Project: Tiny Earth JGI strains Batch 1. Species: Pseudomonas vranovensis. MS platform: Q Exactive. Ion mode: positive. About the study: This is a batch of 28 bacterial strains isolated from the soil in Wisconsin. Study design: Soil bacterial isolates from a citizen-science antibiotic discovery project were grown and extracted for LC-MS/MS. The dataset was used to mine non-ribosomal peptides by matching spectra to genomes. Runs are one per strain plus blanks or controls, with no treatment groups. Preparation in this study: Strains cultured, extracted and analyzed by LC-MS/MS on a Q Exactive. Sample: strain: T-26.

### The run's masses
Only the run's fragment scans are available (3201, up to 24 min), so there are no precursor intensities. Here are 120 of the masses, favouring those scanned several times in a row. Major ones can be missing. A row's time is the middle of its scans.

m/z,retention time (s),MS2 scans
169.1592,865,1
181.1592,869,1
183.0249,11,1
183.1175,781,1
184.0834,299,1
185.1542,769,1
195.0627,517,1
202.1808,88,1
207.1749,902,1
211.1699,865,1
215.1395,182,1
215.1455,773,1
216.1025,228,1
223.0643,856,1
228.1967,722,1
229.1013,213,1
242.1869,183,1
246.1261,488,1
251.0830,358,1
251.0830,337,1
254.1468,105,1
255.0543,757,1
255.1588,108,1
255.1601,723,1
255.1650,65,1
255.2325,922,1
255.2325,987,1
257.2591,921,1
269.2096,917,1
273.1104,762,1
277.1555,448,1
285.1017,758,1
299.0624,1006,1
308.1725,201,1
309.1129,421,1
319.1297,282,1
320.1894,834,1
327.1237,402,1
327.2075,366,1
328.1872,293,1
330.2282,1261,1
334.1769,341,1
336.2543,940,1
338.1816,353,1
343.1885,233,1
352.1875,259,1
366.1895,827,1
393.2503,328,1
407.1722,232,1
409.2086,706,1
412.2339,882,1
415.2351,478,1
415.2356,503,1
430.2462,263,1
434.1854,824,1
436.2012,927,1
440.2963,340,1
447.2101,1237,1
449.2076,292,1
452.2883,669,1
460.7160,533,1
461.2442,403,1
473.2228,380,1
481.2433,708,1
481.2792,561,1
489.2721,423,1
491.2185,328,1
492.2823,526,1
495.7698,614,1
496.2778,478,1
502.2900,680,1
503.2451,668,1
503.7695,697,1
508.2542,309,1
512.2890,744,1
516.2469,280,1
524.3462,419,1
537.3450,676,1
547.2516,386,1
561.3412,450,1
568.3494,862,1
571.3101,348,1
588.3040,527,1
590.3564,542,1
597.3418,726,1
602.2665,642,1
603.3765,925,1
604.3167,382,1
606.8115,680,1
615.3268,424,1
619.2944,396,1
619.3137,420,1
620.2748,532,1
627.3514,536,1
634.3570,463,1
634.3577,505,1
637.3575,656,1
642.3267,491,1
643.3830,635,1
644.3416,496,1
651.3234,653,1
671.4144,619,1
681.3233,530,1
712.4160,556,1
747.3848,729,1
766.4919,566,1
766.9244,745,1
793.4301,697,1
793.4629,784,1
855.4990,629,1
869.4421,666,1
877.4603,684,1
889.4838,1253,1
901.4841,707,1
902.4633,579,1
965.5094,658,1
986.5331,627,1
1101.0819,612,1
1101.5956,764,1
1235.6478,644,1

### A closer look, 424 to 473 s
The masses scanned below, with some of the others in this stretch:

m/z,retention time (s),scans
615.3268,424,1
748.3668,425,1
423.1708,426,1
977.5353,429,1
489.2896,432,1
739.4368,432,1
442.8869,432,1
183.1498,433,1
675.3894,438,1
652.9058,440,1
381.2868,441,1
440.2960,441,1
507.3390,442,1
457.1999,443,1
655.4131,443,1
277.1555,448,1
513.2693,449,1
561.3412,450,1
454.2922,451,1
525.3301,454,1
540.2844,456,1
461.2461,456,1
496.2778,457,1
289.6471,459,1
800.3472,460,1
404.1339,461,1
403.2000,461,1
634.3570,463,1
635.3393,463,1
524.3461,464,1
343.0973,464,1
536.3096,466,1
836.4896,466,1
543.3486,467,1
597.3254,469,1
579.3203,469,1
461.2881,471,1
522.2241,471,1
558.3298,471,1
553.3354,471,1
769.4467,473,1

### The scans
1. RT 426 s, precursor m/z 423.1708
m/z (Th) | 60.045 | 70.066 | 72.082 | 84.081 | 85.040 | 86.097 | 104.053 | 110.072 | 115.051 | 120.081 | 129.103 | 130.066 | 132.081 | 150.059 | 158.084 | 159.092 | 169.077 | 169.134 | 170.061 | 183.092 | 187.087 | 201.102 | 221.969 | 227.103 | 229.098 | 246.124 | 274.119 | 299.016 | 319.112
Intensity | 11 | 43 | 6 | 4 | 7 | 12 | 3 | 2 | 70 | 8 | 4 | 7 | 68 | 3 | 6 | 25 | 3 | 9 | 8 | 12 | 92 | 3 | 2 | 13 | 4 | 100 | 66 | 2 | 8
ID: Tentatively CSCCC(NC(=O)C(Cc1c[nH]c2ccccc12)NC(=O)C(N)CO)C(=O)O or a related isomer (C19H26N4O5S, [M+H]+).
Fragment ions: 319.112 C16H19N2O3S+; 274.119 C14H16N3O3+; 246.124 C13H16N3O2+; 227.103 C10H15N2O4+; 187.087 C11H11N2O+; 169.134 C9H17N2O+; 159.092 C10H11N2+; 132.081 C9H10N+; 130.066 C9H8N+; 120.081 C8H10N+; 115.051 C4H7N2O2+; 86.097 C5H12N+; 85.040 C3H5N2O+; 72.082 C4H10N+; 70.066 C4H8N+; 60.045 C2H6NO+
Candidates for C19H26N4O5S [M+H]+, with the chance of each: 42% CSCCC(NC(=O)C(Cc1c[nH]c2ccccc12)NC(=O)C(N)CO)C(=O)O; 58% something else

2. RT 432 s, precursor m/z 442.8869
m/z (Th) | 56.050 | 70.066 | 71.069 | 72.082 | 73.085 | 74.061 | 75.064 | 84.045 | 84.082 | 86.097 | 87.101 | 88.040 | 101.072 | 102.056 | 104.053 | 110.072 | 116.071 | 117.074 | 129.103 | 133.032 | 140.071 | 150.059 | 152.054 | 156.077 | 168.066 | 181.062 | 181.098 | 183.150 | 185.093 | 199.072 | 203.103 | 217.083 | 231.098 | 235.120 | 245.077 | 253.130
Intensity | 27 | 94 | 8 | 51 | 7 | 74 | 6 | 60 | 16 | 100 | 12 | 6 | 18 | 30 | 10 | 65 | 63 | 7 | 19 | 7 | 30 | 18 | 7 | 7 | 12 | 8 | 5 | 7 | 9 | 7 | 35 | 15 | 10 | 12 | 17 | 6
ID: Small ions: 168.066 C8H10NO3+, 156.077 C6H10N3O2+, 140.071 C7H10NO2+, 129.103 C6H13N2O+, 116.071 C5H10NO2+, 110.072 C5H8N3+, 102.056 C4H8NO2+, 101.072 C4H9N2O+, 88.040 C3H6NO2+, 86.097 C5H12N+, 84.045 C4H6NO+. Often a marker: 110.072 (histidine immonium), 86.097 (leucine or isoleucine immonium), 84.045 (glutamate or glutamine fragment); isomers are possible.

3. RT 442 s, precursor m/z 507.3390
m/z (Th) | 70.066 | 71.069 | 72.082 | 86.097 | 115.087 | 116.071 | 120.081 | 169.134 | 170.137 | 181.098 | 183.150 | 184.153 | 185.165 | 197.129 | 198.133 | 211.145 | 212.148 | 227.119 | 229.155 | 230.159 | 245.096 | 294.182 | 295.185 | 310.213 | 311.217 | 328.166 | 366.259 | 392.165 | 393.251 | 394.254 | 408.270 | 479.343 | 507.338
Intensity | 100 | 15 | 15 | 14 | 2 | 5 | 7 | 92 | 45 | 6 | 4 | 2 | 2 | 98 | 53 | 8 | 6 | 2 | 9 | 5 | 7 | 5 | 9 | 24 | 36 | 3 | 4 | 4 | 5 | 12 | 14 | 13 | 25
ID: Small ions: 169.134 C9H17N2O+, 120.081 C8H10N+, 86.097 C5H12N+.

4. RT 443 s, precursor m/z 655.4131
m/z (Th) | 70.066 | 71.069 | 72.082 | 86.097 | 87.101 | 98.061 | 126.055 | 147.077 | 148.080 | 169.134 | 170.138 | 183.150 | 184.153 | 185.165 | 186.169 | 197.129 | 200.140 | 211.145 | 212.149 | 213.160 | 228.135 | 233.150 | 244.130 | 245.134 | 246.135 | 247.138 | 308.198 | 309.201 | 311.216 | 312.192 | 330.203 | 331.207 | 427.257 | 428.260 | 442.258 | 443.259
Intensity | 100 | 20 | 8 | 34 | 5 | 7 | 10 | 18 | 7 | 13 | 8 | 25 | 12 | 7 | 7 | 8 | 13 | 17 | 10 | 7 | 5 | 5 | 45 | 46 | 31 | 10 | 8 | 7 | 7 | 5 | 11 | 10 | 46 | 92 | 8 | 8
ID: Small ions: 169.134 C9H17N2O+, 147.077 C5H11N2O3+, 126.055 C6H8NO2+, 98.061 C5H8NO+, 86.097 C5H12N+. Often a marker: 86.097 (leucine or isoleucine immonium); isomers are possible.

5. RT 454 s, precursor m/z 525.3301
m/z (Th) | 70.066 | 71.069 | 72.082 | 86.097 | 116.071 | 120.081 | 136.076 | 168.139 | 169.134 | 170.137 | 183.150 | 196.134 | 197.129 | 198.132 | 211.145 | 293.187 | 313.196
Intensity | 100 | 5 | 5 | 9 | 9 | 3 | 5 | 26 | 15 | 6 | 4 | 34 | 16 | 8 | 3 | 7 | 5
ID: Small ions: 169.134 C9H17N2O+, 168.139 C10H18NO+, 116.071 C5H10NO2+, 86.097 C5H12N+.

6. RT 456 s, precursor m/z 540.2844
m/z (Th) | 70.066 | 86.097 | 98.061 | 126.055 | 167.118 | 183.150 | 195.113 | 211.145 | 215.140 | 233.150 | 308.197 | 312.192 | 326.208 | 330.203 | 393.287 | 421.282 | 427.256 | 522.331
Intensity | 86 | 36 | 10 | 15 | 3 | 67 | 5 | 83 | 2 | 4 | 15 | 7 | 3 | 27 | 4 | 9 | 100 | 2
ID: Small ions: 126.055 C6H8NO2+, 98.061 C5H8NO+, 86.097 C5H12N+. Often a marker: 86.097 (leucine or isoleucine immonium); isomers are possible.

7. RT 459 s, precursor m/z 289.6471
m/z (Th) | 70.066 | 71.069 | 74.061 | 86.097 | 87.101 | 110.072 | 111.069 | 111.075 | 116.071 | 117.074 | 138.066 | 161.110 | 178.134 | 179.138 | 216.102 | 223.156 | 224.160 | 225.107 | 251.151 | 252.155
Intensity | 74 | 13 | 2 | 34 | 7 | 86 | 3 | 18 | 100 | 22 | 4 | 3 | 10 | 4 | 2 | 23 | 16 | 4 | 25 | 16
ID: Small ions: 86.097 C5H12N+. Often a marker: 86.097 (leucine or isoleucine immonium); isomers are possible.

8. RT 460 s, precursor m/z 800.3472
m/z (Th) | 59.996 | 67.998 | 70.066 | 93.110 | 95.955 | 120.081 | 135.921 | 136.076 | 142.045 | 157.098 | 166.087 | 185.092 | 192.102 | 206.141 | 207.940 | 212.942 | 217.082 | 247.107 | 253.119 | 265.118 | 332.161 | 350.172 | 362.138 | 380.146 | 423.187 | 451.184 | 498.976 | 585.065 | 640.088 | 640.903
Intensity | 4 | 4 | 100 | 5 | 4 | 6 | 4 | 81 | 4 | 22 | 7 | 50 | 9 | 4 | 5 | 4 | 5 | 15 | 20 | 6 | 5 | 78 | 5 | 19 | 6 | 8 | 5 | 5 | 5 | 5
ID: Small ions: 157.098 C7H13N2O2+, 136.076 C8H10NO+, 120.081 C8H10N+. Often a marker: 136.076 (tyrosine immonium); isomers are possible.

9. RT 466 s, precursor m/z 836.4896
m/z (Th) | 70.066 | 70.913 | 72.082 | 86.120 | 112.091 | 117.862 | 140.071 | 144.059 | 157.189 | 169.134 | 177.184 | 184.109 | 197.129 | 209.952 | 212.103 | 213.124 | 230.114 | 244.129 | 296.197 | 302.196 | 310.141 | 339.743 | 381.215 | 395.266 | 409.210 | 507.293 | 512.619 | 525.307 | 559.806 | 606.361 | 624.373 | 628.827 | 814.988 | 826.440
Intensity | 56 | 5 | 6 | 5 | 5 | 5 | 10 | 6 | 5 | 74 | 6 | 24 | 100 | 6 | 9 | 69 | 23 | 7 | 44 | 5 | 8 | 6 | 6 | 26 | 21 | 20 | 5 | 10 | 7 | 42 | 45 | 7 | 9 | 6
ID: Likely formula C39H65N9O11 ([M+H]+, ion C39H66N9O11+).
Fragment ions: 624.373 C29H50N7O8+; 525.307 C28H45O9+; 381.215 C18H29N4O5+; 296.197 C13H24N6O2+•; 244.129 C10H18N3O4+; 230.114 C9H16N3O4+; 213.124 C10H17N2O3+; 212.103 C9H14N3O3+; 197.129 C10H17N2O2+; 184.109 C8H14N3O2+; 177.184 C6H21N6+; 169.134 C9H17N2O+; 140.071 C7H10NO2+; 72.082 C4H10N+; 70.066 C4H8N+

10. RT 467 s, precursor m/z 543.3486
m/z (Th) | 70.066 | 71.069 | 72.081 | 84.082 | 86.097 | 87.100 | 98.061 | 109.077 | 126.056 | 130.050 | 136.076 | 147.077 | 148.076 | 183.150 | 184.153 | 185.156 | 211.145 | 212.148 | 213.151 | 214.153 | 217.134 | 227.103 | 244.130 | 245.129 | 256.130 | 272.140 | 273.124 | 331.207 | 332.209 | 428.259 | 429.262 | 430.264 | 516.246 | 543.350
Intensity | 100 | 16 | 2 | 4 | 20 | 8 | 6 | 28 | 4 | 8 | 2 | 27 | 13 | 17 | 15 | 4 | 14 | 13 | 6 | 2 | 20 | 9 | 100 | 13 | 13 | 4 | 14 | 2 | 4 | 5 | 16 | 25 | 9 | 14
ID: Small ions: 148.076 C9H10NO+, 147.077 C5H11N2O3+, 130.050 C5H8NO3+, 109.077 C6H9N2+, 98.061 C5H8NO+, 86.097 C5H12N+. Often a marker: 86.097 (leucine or isoleucine immonium); isomers are possible.

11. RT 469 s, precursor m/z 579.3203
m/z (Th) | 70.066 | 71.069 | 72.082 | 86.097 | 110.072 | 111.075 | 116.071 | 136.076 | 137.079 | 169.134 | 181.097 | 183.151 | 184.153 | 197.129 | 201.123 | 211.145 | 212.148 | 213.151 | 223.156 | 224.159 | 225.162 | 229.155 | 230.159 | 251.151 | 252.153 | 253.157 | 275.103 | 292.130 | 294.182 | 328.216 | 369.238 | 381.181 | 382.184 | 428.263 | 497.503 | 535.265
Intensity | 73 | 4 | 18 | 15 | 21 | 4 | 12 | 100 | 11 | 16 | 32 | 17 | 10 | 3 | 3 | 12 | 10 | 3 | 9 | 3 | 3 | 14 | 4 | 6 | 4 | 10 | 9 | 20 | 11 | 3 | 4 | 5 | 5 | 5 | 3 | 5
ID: Small ions: 169.134 C9H17N2O+, 136.076 C8H10NO+, 116.071 C5H10NO2+, 110.072 C5H8N3+, 86.097 C5H12N+. Often a marker: 136.076 (tyrosine immonium), 110.072 (histidine immonium); isomers are possible.

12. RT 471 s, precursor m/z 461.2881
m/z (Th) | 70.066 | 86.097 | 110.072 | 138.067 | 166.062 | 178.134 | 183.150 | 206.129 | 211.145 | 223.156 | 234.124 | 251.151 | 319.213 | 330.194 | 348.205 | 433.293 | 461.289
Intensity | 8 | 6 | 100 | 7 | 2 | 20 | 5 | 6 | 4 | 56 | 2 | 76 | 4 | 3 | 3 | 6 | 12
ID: Small ions: 138.067 C6H8N3O+, 110.072 C5H8N3+, 86.097 C5H12N+. Often a marker: 110.072 (histidine immonium); isomers are possible. Tentative formulas, best first: C23H37N6O4+ 0.23.

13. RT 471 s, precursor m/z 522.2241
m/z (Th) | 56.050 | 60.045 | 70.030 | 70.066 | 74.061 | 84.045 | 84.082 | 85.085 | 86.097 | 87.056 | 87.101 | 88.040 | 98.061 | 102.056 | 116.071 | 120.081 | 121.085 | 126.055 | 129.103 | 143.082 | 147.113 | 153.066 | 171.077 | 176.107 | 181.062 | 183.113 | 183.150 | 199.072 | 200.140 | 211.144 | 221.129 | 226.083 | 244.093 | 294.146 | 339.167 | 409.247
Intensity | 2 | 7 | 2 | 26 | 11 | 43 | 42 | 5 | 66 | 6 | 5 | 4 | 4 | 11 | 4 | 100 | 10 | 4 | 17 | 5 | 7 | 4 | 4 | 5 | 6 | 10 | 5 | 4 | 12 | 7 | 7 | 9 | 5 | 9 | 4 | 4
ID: Small ions: 147.113 C6H15N2O2+, 129.103 C6H13N2O+, 120.081 C8H10N+, 102.056 C4H8NO2+, 87.056 C3H7N2O+, 86.097 C5H12N+, 84.082 C5H10N+, 84.045 C4H6NO+, 74.061 C3H8NO+. Often a marker: 120.081 (phenylalanine immonium), 86.097 (leucine or isoleucine immonium), 84.082 (lysine or pipecolate immonium); isomers are possible.

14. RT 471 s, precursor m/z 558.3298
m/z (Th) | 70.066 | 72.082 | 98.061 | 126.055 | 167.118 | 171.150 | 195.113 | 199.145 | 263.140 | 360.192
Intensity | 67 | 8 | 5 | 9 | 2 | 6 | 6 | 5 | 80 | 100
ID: Tentatively CC(C)C(N)C(=O)NC(C(=O)N1CCCC1C(=O)N1CCCC1C(=O)NC(Cc1ccccc1)C(=O)O)C(C)C or a related isomer (C29H43N5O6, [M+H]+). Likely class: Polypeptides.
Fragment ions: 360.192 C19H26N3O4+; 263.140 C14H19N2O3+; 199.145 C10H19N2O2+; 195.113 C10H15N2O2+; 171.150 C9H19N2O+; 126.055 C6H8NO2+; 98.061 C5H8NO+; 72.082 C4H10N+; 70.066 C4H8N+

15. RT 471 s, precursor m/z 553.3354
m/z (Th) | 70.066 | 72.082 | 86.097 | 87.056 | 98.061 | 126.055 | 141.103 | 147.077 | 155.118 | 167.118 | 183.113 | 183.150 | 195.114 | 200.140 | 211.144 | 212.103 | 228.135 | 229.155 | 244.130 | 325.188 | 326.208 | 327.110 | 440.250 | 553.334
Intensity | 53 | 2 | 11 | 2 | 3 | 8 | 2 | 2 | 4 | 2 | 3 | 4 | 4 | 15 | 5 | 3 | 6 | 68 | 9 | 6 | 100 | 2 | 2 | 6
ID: Tentatively CCC(C)C(NC(=O)C(N)CC(N)=O)C(=O)N1CCCC1C(=O)N1CCCC1C(=O)NC(CC(C)C)C(=O)O or a related isomer (C26H44N6O7, [M+H]+). Likely class: Polypeptides.
Fragment ions: 553.334 C26H45N6O7+ precursor; 326.208 C16H28N3O4+; 325.188 C15H25N4O4+; 244.130 C10H18N3O4+; 229.155 C11H21N2O3+; 228.135 C10H18N3O3+; 211.144 C11H19N2O2+; 200.140 C9H18N3O2+; 183.150 C10H19N2O+; 126.055 C6H8NO2+; 86.097 C5H12N+; 70.066 C4H8N+
Candidates for C26H44N6O7 [M+H]+, with the chance of each: 14% CCC(C)C(NC(=O)C(N)CC(N)=O)C(=O)N1CCCC1C(=O)N1CCCC1C(=O)NC(CC(C)C)C(=O)O; 86% something else

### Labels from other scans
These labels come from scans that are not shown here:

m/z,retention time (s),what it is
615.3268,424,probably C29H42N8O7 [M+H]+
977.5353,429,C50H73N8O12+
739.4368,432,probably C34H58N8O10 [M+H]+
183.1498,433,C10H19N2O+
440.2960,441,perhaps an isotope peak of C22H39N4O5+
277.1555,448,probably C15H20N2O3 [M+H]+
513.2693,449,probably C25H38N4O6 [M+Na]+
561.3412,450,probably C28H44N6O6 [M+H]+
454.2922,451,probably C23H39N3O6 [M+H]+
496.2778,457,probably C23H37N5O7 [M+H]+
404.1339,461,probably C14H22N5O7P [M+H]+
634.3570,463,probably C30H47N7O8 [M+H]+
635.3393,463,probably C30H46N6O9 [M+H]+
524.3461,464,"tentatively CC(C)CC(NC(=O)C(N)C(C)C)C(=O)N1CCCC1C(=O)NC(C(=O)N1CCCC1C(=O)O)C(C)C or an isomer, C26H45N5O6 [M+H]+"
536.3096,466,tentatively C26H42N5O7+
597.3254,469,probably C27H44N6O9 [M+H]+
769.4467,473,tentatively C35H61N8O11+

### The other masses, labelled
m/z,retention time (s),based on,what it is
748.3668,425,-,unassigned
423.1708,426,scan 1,"tentatively CSCCC(NC(=O)C(Cc1c[nH]c2ccccc12)NC(=O)C(N)CO)C(=O)O or an isomer, C19H26N4O5S [M+H]+"
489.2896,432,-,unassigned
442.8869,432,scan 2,unassigned
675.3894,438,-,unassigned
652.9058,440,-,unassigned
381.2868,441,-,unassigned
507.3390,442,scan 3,unassigned
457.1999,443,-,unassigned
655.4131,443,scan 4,unassigned
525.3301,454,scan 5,unassigned
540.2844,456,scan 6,unassigned
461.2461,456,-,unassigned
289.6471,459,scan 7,unassigned
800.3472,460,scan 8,unassigned
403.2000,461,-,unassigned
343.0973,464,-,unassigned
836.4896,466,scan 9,probably C39H65N9O11 [M+H]+
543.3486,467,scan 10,unassigned
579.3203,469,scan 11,unassigned
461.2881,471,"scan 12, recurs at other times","unassigned (perhaps background, or a peak's tail)"
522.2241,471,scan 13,unassigned
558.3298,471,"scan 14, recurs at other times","tentatively CC(C)C(N)C(=O)NC(C(=O)N1CCCC1C(=O)N1CCCC1C(=O)NC(Cc1ccccc1)C(=O)O)C(C)C or an isomer, C29H43N5O6 [M+H]+ (perhaps background, or a peak's tail)"
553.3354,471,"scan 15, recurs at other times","tentatively CCC(C)C(NC(=O)C(N)CC(N)=O)C(=O)N1CCCC1C(=O)N1CCCC1C(=O)NC(CC(C)C)C(=O)O or an isomer, C26H44N6O7 [M+H]+ (perhaps background, or a peak's tail)"